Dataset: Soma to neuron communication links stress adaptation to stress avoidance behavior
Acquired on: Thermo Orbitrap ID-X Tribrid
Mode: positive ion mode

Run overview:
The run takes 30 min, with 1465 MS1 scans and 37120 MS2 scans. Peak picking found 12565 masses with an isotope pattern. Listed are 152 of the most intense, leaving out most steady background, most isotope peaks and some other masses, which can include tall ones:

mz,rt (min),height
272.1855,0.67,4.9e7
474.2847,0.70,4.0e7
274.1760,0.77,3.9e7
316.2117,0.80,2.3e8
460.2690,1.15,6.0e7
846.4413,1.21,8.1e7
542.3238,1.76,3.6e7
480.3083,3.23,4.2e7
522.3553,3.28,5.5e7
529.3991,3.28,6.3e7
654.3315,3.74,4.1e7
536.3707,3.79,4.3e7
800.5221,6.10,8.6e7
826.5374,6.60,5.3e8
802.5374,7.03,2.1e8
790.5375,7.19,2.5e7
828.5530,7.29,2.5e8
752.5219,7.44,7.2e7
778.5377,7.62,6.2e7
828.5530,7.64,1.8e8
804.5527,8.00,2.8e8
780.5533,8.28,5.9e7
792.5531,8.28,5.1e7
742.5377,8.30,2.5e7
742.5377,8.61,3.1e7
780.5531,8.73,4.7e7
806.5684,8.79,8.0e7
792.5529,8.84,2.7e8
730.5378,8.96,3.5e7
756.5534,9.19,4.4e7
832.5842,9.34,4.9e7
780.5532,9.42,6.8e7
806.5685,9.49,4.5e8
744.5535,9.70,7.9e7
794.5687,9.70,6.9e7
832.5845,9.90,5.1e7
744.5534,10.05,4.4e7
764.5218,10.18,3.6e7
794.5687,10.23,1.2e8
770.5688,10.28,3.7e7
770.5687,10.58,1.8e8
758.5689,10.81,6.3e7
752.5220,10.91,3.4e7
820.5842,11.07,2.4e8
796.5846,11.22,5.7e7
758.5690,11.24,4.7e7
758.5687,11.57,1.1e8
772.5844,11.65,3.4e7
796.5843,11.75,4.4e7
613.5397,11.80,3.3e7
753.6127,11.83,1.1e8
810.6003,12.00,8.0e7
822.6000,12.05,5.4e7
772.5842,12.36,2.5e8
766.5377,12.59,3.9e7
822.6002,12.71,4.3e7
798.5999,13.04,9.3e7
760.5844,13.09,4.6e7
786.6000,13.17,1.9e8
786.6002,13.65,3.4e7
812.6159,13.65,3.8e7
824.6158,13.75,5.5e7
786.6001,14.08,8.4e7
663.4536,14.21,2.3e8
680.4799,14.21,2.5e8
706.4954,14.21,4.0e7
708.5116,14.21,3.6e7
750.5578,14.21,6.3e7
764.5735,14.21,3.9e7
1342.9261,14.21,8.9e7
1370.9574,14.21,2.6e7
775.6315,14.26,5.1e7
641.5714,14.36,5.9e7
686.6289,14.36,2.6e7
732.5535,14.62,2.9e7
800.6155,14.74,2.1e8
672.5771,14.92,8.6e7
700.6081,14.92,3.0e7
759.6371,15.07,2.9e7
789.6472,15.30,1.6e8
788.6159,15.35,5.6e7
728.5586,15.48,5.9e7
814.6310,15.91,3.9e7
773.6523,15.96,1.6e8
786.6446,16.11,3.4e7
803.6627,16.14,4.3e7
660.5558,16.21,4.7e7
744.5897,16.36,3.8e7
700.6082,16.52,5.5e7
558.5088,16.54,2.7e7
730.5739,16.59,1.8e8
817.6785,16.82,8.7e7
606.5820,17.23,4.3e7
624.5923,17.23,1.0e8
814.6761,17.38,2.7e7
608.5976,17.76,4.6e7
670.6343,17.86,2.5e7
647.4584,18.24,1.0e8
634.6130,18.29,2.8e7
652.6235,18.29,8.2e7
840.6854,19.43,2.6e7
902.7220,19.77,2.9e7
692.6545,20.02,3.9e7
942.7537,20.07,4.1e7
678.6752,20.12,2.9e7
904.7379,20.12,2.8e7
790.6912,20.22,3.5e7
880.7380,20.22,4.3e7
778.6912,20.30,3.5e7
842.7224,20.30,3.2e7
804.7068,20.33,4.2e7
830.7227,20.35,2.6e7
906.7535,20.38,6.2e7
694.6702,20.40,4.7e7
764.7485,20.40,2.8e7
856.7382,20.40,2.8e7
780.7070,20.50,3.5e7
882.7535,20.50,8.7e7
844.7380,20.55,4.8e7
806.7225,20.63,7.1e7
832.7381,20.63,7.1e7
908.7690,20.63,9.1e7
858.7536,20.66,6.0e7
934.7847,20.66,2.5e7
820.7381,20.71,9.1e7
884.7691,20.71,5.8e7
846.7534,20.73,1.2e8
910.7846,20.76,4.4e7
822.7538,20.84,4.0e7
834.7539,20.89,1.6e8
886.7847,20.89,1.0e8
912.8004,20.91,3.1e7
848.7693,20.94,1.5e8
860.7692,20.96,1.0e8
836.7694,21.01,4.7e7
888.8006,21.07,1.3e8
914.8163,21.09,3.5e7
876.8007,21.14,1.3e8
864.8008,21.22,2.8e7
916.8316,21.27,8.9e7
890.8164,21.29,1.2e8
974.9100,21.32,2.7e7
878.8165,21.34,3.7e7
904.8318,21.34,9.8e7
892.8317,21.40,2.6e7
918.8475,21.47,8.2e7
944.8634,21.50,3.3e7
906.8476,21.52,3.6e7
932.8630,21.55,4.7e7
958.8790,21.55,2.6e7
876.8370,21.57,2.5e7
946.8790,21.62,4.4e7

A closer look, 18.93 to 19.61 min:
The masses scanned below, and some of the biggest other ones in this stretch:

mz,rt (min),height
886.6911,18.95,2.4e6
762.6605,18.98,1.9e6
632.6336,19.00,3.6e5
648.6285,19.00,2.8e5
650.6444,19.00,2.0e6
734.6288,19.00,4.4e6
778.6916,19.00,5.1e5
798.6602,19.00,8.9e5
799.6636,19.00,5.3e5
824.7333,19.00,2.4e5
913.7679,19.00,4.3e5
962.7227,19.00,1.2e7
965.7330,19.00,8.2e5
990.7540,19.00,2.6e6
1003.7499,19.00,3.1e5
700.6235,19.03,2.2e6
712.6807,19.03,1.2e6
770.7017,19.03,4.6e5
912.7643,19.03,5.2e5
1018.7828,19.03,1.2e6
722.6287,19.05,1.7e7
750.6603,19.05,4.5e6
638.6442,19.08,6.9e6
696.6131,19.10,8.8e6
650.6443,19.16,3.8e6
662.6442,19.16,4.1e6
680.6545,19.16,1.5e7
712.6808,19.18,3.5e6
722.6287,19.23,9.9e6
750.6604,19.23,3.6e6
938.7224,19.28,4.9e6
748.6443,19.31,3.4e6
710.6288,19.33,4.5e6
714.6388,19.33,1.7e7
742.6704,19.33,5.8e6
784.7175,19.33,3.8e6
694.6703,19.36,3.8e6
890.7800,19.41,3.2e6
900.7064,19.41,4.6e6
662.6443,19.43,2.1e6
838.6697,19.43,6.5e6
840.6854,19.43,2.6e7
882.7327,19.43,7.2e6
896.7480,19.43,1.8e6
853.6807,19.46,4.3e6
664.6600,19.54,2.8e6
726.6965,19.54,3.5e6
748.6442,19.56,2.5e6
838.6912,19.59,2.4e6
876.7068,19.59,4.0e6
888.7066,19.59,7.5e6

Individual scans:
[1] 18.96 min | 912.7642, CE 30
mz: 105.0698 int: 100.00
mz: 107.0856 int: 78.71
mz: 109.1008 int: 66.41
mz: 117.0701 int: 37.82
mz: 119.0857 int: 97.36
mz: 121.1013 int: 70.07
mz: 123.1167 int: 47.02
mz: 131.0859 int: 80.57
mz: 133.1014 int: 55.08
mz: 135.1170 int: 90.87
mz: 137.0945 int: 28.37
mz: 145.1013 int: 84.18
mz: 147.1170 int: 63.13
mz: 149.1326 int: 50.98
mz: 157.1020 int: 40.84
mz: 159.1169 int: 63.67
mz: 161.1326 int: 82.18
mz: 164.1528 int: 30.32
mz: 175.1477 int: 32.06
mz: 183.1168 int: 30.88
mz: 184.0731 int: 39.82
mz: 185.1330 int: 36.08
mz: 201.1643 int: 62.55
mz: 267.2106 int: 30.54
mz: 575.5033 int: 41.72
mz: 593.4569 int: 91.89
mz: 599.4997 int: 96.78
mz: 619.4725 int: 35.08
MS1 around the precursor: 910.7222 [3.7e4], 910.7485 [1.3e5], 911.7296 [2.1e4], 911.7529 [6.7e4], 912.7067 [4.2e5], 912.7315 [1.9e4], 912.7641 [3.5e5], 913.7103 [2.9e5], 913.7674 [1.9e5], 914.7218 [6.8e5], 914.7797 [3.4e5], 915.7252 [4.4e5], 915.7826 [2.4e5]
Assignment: Fragments with one fitting formula: 161.1326 C12H17+, 159.1169 C12H15+, 149.1326 C11H17+, 147.1170 C11H15+, 145.1013 C11H13+, 135.1170 C10H15+, 123.1167 C9H15+, 121.1013 C9H13+, 119.0857 C9H11+, 117.0701 C9H9+, 109.1008 C8H13+, 107.0856 C8H11+, 105.0698 C8H9+. The spectrum may be mixed.

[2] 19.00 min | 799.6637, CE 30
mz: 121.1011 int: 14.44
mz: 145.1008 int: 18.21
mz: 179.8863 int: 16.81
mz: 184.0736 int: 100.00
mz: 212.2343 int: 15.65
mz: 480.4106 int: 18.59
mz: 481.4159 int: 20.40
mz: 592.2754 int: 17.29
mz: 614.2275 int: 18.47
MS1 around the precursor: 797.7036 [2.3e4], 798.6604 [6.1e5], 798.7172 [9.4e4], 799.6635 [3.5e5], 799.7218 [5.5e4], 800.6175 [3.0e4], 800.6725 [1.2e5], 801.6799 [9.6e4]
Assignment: Fragments with one fitting formula: 145.1008 C11H13+, 121.1011 C9H13+.

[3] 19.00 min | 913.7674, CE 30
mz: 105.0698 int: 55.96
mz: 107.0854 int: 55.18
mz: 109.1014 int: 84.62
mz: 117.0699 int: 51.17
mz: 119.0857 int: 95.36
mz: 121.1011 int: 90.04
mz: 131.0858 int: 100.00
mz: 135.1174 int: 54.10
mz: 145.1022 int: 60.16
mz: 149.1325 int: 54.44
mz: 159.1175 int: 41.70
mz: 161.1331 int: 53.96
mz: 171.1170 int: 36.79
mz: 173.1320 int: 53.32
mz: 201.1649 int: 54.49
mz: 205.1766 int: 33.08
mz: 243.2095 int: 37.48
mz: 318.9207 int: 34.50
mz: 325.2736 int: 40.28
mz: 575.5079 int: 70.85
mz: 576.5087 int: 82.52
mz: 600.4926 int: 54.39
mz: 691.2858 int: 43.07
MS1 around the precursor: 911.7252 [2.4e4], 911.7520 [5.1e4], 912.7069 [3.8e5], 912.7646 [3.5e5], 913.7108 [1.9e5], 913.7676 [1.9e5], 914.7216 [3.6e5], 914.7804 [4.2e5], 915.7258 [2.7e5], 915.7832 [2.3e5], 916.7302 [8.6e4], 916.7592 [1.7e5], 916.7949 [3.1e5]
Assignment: Best ion formula, uncertain: C57H102NO7+. The spectrum may be mixed.

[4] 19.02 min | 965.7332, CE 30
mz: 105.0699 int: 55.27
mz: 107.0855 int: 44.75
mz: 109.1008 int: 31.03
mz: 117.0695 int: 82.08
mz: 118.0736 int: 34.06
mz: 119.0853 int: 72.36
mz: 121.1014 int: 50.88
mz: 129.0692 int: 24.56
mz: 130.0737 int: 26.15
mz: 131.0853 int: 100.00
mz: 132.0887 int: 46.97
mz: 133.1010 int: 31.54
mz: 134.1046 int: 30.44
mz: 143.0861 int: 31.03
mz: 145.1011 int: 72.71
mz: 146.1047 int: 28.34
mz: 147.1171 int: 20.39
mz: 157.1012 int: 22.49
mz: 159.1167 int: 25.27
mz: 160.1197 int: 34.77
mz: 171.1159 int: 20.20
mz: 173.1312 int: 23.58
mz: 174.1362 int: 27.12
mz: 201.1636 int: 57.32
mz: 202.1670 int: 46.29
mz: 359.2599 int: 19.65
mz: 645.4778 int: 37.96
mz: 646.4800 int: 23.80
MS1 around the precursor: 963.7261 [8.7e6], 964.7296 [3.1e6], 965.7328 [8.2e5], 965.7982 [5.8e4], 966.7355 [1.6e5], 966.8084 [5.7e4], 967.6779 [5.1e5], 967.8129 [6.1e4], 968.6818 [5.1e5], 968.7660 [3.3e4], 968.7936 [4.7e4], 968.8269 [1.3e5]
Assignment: Fragments with one fitting formula: 159.1167 C12H15+, 157.1012 C12H13+, 145.1011 C11H13+, 133.1010 C10H13+, 131.0853 C10H11+, 129.0692 C10H9+, 121.1014 C9H13+, 119.0853 C9H11+, 117.0695 C9H9+, 109.1008 C8H13+, 107.0855 C8H11+, 105.0699 C8H9+.

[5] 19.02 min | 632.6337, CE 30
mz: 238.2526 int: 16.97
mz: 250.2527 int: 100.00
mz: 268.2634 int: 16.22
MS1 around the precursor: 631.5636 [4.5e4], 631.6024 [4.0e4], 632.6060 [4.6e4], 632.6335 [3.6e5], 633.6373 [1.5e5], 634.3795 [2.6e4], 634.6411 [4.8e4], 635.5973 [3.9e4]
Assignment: The ion is C42H82NO2+.
Peaks: 238.2526: C16H32N+; 250.2527: C17H32N+; 268.2634: C17H34NO+

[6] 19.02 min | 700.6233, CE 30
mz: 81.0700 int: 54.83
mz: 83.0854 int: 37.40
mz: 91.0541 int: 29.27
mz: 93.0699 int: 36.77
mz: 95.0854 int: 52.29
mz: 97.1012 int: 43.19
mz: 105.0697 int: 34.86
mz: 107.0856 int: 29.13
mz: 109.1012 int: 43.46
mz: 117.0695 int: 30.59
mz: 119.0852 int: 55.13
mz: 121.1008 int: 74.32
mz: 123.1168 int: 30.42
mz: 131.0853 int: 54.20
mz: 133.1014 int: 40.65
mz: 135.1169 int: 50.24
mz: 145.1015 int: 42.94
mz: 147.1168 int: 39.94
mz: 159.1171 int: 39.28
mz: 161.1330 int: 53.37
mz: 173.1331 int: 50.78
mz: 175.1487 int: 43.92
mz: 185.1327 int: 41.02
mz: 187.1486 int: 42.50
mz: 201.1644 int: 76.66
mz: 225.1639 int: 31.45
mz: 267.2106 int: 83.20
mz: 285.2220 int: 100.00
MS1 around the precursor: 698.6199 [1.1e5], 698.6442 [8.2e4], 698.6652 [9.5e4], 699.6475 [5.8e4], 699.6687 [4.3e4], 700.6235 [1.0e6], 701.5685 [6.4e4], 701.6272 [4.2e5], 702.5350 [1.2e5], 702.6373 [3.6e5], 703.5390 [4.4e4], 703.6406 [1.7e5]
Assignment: Best ion formula, uncertain: C45H82NO4+.
Peaks: 81.0700: C6H9+; 83.0854: C6H11+; 91.0541: C7H7+; 93.0699: C7H9+; 95.0854: C7H11+; 97.1012: C7H13+; 105.0697: C8H9+; 107.0856: C8H11+; 109.1012: C8H13+; 117.0695: C9H9+; 119.0852: C9H11+; 121.1008: C9H13+; 123.1168: C9H15+; 131.0853: C10H11+; 133.1014: C10H13+; 135.1169: C10H15+; 145.1015: C11H13+; 147.1168: C11H15+; 159.1171: C12H15+; 161.1330: C12H17+; 175.1487: C13H19+; 185.1327: C14H17+; 187.1486: C14H19+; 225.1639: C17H21+; 267.2106: C20H27+

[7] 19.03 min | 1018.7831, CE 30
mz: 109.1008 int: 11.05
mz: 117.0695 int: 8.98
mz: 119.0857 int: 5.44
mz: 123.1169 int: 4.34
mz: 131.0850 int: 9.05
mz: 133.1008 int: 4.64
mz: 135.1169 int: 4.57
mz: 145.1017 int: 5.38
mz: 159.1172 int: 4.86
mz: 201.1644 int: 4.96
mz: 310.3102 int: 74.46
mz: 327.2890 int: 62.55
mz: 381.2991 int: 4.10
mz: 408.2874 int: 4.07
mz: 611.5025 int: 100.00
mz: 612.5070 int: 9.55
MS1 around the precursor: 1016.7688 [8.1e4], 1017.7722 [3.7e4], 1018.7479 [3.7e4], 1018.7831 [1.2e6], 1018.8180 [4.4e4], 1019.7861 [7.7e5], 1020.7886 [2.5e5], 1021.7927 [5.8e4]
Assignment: C60H109NO9P+; most likely C60H108NO9P as [M+H]+. No structure assigned.
Peaks: 109.1008: C8H13+; 117.0695: C9H9+; 119.0857: C9H11+; 123.1169: C9H15+; 131.0850: C10H11+; 133.1008: C10H13+; 135.1169: C10H15+; 145.1017: C11H13+; 159.1172: C12H15+; 310.3102: C20H40NO+; 327.2890: C20H39O3+; 381.2991: C23H41O4+; 408.2874: C20H43NO5P+; 611.5025: C40H67O4+
Possible structures for C60H108NO9P [M+H]+ (probability): CCC=CCC=CCC=CCC=CCC=CCCCC(=O)OC(COC(=O)CCCCCCCCCCCCCCCC)COP(=O)(O)OCCNC(=O)CCCCCCCCCCCCCCCCC, p=27%; CCC=CCC=CCC=CCC=CCC=CCCCC(=O)OCC(COP(=O)(O)OCCNC(=O)CCCCCCCCCCCCCCCCC)OC(=O)CCCCCCCCCCCCCCCC, p=22%; something else, p=51%

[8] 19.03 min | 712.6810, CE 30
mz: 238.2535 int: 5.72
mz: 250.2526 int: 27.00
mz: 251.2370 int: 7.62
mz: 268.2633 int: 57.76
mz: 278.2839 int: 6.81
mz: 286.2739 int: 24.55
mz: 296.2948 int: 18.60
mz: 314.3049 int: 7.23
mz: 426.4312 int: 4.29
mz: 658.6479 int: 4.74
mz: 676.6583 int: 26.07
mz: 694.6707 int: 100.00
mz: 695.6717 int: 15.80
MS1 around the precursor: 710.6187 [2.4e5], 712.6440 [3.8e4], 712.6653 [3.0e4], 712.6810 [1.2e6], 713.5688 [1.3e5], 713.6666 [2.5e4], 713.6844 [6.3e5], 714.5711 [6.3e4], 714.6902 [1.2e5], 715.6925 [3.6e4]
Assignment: C44H90NO5+; most likely C44H89NO5 as [M+H]+. No structure assigned. Class: Sphingolipids.
Peaks: 250.2526: C17H32N+; 251.2370: C17H31O+; 268.2633: C17H34NO+; 278.2839: C19H36N+; 286.2739: C17H36NO2+; 296.2948: C19H38NO+; 314.3049: C19H40NO2+; 658.6479: C44H84NO2+ (3 H2O lost); 676.6583: C44H86NO3+ (2 H2O lost); 694.6707: C44H88NO4+ (H2O lost)

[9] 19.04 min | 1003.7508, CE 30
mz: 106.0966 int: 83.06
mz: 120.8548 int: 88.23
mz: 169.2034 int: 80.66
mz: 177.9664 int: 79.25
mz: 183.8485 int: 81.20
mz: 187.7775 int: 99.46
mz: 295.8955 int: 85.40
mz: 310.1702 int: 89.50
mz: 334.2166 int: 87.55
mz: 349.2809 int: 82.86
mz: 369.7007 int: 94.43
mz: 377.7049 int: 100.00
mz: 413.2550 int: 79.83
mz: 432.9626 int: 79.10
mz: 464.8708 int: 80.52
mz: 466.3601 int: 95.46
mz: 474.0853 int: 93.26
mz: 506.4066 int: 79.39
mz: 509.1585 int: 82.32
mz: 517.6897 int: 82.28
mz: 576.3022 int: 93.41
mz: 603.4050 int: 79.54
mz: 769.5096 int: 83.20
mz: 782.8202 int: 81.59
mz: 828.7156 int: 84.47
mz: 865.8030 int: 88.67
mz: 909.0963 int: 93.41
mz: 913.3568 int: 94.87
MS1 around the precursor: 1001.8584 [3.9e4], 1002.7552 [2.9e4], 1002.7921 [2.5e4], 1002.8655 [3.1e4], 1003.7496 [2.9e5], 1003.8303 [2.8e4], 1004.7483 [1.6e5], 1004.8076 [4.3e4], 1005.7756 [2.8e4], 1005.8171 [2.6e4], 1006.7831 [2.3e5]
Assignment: Best ion formula, uncertain: C65H99N2O6+. This ion alone may not settle the call. Much of the strong signal is not assigned to this ion.

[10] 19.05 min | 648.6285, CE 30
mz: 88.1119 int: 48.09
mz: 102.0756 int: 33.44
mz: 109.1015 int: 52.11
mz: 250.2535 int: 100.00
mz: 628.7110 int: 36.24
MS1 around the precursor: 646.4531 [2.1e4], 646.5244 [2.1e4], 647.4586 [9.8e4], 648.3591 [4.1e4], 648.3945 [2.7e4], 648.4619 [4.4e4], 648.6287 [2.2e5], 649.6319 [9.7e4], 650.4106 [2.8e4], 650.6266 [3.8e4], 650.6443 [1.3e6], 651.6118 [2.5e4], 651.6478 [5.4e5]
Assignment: Best ion formula, uncertain: C42H82NO3+.

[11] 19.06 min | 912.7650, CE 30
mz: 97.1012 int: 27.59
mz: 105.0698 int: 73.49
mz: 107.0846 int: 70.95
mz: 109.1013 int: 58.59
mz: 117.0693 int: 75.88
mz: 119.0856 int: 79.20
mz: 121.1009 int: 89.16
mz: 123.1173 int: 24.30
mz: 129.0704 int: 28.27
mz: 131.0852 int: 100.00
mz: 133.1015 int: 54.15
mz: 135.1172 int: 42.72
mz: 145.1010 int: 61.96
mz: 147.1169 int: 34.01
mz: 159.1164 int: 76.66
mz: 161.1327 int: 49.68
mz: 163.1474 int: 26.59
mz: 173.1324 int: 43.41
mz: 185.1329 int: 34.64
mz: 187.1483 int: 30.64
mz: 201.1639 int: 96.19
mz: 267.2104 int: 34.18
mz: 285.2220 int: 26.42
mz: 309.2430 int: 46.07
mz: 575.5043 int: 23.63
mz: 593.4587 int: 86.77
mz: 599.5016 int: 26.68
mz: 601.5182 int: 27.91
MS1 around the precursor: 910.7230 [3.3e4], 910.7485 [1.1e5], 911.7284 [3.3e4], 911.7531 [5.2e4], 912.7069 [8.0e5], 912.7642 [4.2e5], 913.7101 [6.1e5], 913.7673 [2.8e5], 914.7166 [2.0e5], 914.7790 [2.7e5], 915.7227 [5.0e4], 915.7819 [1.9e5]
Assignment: Best ion formula, uncertain: C57H102NO7+. The spectrum may be mixed.
Peaks: 97.1012: C7H13+; 105.0698: C8H9+; 107.0846: C8H11+; 109.1013: C8H13+; 117.0693: C9H9+; 119.0856: C9H11+; 121.1009: C9H13+; 123.1173: C9H15+; 129.0704: C10H9+; 131.0852: C10H11+; 133.1015: C10H13+; 135.1172: C10H15+; 145.1010: C11H13+; 147.1169: C11H15+; 159.1164: C12H15+; 161.1327: C12H17+; 163.1474: C12H19+; 173.1324: C13H17+; 185.1329: C14H17+; 187.1483: C14H19+; 201.1639: C15H21+; 267.2104: C20H27+; 575.5043: C40H65NO+•; 599.5016: C39H67O4+; 601.5182: C39H69O4+

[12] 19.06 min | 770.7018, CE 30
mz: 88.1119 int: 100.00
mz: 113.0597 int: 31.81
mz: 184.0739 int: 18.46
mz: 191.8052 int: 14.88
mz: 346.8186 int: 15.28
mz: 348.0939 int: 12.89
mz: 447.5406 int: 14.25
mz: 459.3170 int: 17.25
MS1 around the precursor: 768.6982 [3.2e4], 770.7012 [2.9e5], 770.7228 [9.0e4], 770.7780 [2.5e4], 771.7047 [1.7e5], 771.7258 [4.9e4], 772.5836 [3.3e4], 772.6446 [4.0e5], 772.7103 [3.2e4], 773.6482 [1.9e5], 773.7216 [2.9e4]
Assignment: Fragments with one fitting formula: 113.0597 C6H9O2+, 88.1119 C5H14N+.

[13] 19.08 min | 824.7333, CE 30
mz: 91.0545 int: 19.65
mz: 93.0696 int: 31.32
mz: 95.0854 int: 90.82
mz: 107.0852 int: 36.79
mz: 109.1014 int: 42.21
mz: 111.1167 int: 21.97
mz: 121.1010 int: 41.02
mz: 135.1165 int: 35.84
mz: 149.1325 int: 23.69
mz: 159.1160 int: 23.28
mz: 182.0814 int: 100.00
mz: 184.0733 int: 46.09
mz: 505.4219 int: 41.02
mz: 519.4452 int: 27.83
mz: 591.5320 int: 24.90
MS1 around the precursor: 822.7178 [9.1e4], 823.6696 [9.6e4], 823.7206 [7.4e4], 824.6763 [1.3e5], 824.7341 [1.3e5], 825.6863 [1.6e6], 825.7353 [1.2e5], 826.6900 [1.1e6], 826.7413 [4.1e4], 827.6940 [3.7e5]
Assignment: Fragments with one fitting formula: 159.1160 C12H15+, 149.1325 C11H17+, 135.1165 C10H15+, 121.1010 C9H13+, 111.1167 C8H15+, 109.1014 C8H13+, 107.0852 C8H11+, 95.0854 C7H11+, 93.0696 C7H9+, 91.0545 C7H7+. The spectrum may be mixed.

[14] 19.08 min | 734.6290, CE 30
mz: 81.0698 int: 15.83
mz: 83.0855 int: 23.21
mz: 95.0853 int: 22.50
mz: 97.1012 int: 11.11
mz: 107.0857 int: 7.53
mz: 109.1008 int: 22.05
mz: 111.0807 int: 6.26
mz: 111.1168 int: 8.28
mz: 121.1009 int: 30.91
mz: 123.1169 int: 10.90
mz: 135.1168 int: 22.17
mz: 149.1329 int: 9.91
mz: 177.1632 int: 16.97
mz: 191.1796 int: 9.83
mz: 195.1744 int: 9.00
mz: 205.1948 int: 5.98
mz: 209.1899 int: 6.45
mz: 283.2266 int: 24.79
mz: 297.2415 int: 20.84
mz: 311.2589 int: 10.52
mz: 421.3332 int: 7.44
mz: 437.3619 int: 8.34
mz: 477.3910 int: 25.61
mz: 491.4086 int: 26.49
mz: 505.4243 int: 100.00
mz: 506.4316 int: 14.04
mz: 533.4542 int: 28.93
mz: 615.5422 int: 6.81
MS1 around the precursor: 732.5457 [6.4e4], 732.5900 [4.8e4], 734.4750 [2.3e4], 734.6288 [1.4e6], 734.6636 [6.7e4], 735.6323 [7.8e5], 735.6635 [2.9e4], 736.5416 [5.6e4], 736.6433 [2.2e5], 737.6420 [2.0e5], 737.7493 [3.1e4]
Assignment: triacylglycerol; TG 42:3; C45H80O6; [M+NH4]+.
Peaks: 81.0698: C6H9+; 83.0855: C6H11+; 95.0853: C7H11+; 97.1012: C7H13+; 107.0857: C8H11+; 109.1008: C8H13+; 111.0807: C7H11O+; 111.1168: C8H15+; 121.1009: C9H13+; 123.1169: C9H15+; 135.1168: C10H15+; 149.1329: C11H17+; 177.1632: C13H21+; 191.1796: C14H23+; 195.1744: C13H23O+; 205.1948: C15H25+; 209.1899: C14H25O+; 283.2266: C17H31O3+; 297.2415: C18H33O3+; 437.3619: C27H49O4+; 491.4086: C31H55O4+; 505.4243: C32H57O4+; 506.4316: C32H58O4+•; 533.4542: C34H61O4+

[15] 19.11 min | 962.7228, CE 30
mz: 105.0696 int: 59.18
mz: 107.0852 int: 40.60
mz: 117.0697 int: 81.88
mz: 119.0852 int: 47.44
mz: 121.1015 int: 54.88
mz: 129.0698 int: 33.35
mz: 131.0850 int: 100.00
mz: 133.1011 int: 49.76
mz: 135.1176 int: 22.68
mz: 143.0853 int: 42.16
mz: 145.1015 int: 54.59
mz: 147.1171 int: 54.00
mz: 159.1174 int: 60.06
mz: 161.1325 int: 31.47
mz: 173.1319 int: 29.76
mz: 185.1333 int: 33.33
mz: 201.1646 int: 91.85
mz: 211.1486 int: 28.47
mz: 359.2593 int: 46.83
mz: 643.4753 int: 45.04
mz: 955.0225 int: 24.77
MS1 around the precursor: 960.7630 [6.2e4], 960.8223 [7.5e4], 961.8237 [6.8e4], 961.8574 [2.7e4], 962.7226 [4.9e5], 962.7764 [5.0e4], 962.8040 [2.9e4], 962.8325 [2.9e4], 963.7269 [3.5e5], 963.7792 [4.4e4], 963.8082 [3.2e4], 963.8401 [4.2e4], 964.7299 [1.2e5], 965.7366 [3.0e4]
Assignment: The ion is C63H96NO6+.
Peaks: 105.0696: C8H9+; 107.0852: C8H11+; 117.0697: C9H9+; 119.0852: C9H11+; 121.1015: C9H13+; 129.0698: C10H9+; 131.0850: C10H11+; 133.1011: C10H13+; 143.0853: C11H11+; 145.1015: C11H13+; 147.1171: C11H15+; 159.1174: C12H15+; 161.1325: C12H17+; 173.1319: C13H17+; 211.1486: C16H19+; 359.2593: C26H33N+•

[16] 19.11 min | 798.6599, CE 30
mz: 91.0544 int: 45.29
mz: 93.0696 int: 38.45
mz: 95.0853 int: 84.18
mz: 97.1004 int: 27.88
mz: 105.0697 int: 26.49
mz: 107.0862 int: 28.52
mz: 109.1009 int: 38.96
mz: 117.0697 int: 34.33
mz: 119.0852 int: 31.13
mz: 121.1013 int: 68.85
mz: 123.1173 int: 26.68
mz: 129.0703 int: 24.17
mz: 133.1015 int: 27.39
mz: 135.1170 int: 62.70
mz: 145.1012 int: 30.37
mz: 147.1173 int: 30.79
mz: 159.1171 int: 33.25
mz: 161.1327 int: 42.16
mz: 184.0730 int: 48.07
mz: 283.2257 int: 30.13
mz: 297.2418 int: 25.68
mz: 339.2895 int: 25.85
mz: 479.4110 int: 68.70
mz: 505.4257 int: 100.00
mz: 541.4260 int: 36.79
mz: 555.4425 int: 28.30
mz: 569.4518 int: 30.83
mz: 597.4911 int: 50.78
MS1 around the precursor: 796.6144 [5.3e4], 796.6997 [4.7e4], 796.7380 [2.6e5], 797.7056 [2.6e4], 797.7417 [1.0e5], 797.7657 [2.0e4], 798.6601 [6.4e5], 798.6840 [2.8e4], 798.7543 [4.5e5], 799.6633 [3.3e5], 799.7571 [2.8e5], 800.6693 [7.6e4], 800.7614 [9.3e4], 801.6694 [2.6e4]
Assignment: Formula only (level 4): ion C50H88NO6+; adduct uncertain.
Peaks: 91.0544: C7H7+; 93.0696: C7H9+; 95.0853: C7H11+; 97.1004: C7H13+; 105.0697: C8H9+; 107.0862: C8H11+; 109.1009: C8H13+; 117.0697: C9H9+; 119.0852: C9H11+; 121.1013: C9H13+; 123.1173: C9H15+; 129.0703: C10H9+; 133.1015: C10H13+; 135.1170: C10H15+; 145.1012: C11H13+; 147.1173: C11H15+; 159.1171: C12H15+; 161.1327: C12H17+; 283.2257: C17H31O3+; 297.2418: C18H33O3+; 339.2895: C21H39O3+; 479.4110: C33H53NO+•; 505.4257: C35H55NO+•

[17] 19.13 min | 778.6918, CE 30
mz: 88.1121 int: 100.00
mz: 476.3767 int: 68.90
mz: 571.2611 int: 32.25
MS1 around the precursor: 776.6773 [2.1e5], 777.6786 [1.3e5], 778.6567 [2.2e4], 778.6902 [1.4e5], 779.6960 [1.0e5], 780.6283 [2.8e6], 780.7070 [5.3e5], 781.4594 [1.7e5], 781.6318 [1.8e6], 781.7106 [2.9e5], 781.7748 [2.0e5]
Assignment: Best ion formula, uncertain: C48H92NO6+.

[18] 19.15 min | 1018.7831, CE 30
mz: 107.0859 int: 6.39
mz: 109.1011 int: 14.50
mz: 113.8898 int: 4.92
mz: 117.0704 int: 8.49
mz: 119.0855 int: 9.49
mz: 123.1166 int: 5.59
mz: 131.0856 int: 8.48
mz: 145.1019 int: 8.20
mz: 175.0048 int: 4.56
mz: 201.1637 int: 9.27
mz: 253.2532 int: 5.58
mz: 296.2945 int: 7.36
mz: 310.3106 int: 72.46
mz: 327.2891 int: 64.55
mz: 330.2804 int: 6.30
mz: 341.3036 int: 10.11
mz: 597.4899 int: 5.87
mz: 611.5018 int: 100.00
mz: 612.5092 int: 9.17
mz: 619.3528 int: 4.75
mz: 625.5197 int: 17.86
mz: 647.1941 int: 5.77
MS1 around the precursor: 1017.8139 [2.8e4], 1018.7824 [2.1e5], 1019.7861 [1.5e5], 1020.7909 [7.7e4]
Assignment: C60H109NO9P+; most likely C60H108NO9P as [M+H]+. No structure assigned.
Peaks: 107.0859: C8H11+; 109.1011: C8H13+; 117.0704: C9H9+; 119.0855: C9H11+; 123.1166: C9H15+; 131.0856: C10H11+; 201.1637: C15H21+; 296.2945: C19H38NO+; 310.3106: C20H40NO+; 327.2891: C20H39O3+; 341.3036: C21H41O3+; 611.5018: C40H67O4+; 612.5092: C36H71NO4P+
Possible structures for C60H108NO9P [M+H]+ (probability): CCC=CCC=CCC=CCC=CCC=CCCCC(=O)OC(COC(=O)CCCCCCCCCCCCCCCC)COP(=O)(O)OCCNC(=O)CCCCCCCCCCCCCCCCC, p=27%; CCC=CCC=CCC=CCC=CCC=CCCCC(=O)OCC(COP(=O)(O)OCCNC(=O)CCCCCCCCCCCCCCCCC)OC(=O)CCCCCCCCCCCCCCCC, p=22%; something else, p=51%

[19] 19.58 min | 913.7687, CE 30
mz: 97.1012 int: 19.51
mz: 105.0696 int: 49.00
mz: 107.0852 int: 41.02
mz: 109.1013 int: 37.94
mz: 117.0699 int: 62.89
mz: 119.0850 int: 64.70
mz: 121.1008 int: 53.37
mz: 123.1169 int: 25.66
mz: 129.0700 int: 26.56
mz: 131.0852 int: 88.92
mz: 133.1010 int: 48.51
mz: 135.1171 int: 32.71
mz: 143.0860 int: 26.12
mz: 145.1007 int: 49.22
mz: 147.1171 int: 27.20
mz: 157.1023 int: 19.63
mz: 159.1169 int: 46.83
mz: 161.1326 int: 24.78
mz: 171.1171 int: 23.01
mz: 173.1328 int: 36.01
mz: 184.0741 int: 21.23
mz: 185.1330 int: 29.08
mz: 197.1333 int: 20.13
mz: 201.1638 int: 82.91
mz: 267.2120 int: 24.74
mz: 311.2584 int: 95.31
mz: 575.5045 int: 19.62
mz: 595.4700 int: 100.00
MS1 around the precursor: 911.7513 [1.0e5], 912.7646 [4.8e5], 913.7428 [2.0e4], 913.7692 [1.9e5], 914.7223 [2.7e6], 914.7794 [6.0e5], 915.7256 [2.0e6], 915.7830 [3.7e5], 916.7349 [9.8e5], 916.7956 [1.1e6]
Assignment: Fragments with one fitting formula: 161.1326 C12H17+, 159.1169 C12H15+, 145.1007 C11H13+, 133.1010 C10H13+, 131.0852 C10H11+, 129.0700 C10H9+, 123.1169 C9H15+, 121.1008 C9H13+, 119.0850 C9H11+, 117.0699 C9H9+, 109.1013 C8H13+, 107.0852 C8H11+, 105.0696 C8H9+, 97.1012 C7H13+.

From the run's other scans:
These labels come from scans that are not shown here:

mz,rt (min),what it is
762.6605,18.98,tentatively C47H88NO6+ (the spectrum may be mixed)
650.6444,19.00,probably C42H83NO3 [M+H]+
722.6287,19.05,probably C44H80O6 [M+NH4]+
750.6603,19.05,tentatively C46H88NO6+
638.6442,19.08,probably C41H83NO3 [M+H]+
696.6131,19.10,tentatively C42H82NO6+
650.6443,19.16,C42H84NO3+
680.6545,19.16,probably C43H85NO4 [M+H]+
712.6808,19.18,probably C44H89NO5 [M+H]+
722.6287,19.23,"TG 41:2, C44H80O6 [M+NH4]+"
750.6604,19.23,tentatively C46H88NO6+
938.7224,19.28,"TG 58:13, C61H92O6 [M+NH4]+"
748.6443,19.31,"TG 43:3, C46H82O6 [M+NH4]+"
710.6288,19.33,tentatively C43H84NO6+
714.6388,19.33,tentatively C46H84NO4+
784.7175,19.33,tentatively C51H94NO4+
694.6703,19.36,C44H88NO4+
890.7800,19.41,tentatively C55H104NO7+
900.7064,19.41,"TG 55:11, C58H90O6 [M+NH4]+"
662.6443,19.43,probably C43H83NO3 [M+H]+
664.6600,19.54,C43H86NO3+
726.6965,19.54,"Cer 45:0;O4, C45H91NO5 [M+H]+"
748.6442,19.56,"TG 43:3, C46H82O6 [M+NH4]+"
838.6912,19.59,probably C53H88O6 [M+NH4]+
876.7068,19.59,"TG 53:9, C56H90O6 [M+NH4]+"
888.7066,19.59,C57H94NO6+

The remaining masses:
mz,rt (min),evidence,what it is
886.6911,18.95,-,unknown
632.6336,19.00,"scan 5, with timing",probably [M+H-H2O]+ of the molecule that gives 650.6444 (C42H83NO3)
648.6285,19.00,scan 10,tentatively C42H82NO3+
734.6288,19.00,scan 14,"TG 42:3, C45H80O6 [M+NH4]+"
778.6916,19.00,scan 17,tentatively C48H92NO6+
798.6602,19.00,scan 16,C50H88NO6+
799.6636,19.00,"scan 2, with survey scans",probably an isotope peak of 798.6602
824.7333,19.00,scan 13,unknown
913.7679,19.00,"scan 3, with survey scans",probably an isotope peak of 912.7643
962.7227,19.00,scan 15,C63H96NO6+
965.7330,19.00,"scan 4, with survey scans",probably an isotope peak of 962.7227
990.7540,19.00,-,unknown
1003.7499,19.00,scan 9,tentatively C65H99N2O6+ (the spectrum may be mixed)
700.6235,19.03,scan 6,tentatively C45H82NO4+
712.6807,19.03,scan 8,probably C44H89NO5 [M+H]+
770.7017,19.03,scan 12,unknown
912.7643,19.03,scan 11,tentatively C57H102NO7+ (the spectrum may be mixed)
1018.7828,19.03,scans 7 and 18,probably C60H108NO9P [M+H]+
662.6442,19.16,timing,probably [M+H-H2O]+ of the molecule that gives 680.6545 (C43H85NO4)
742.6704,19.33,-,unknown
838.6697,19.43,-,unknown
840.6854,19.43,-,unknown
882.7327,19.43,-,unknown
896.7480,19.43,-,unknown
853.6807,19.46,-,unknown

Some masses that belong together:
- At 19.00 min, 2 masses probably come from one molecule, C42H83NO3: 650.6444 [M+H]+ and 632.6336 [M+H-H2O]+.
- At 19.16 min, 2 masses probably come from one molecule, C43H85NO4: 680.6545 [M+H]+ and 662.6442 [M+H-H2O]+.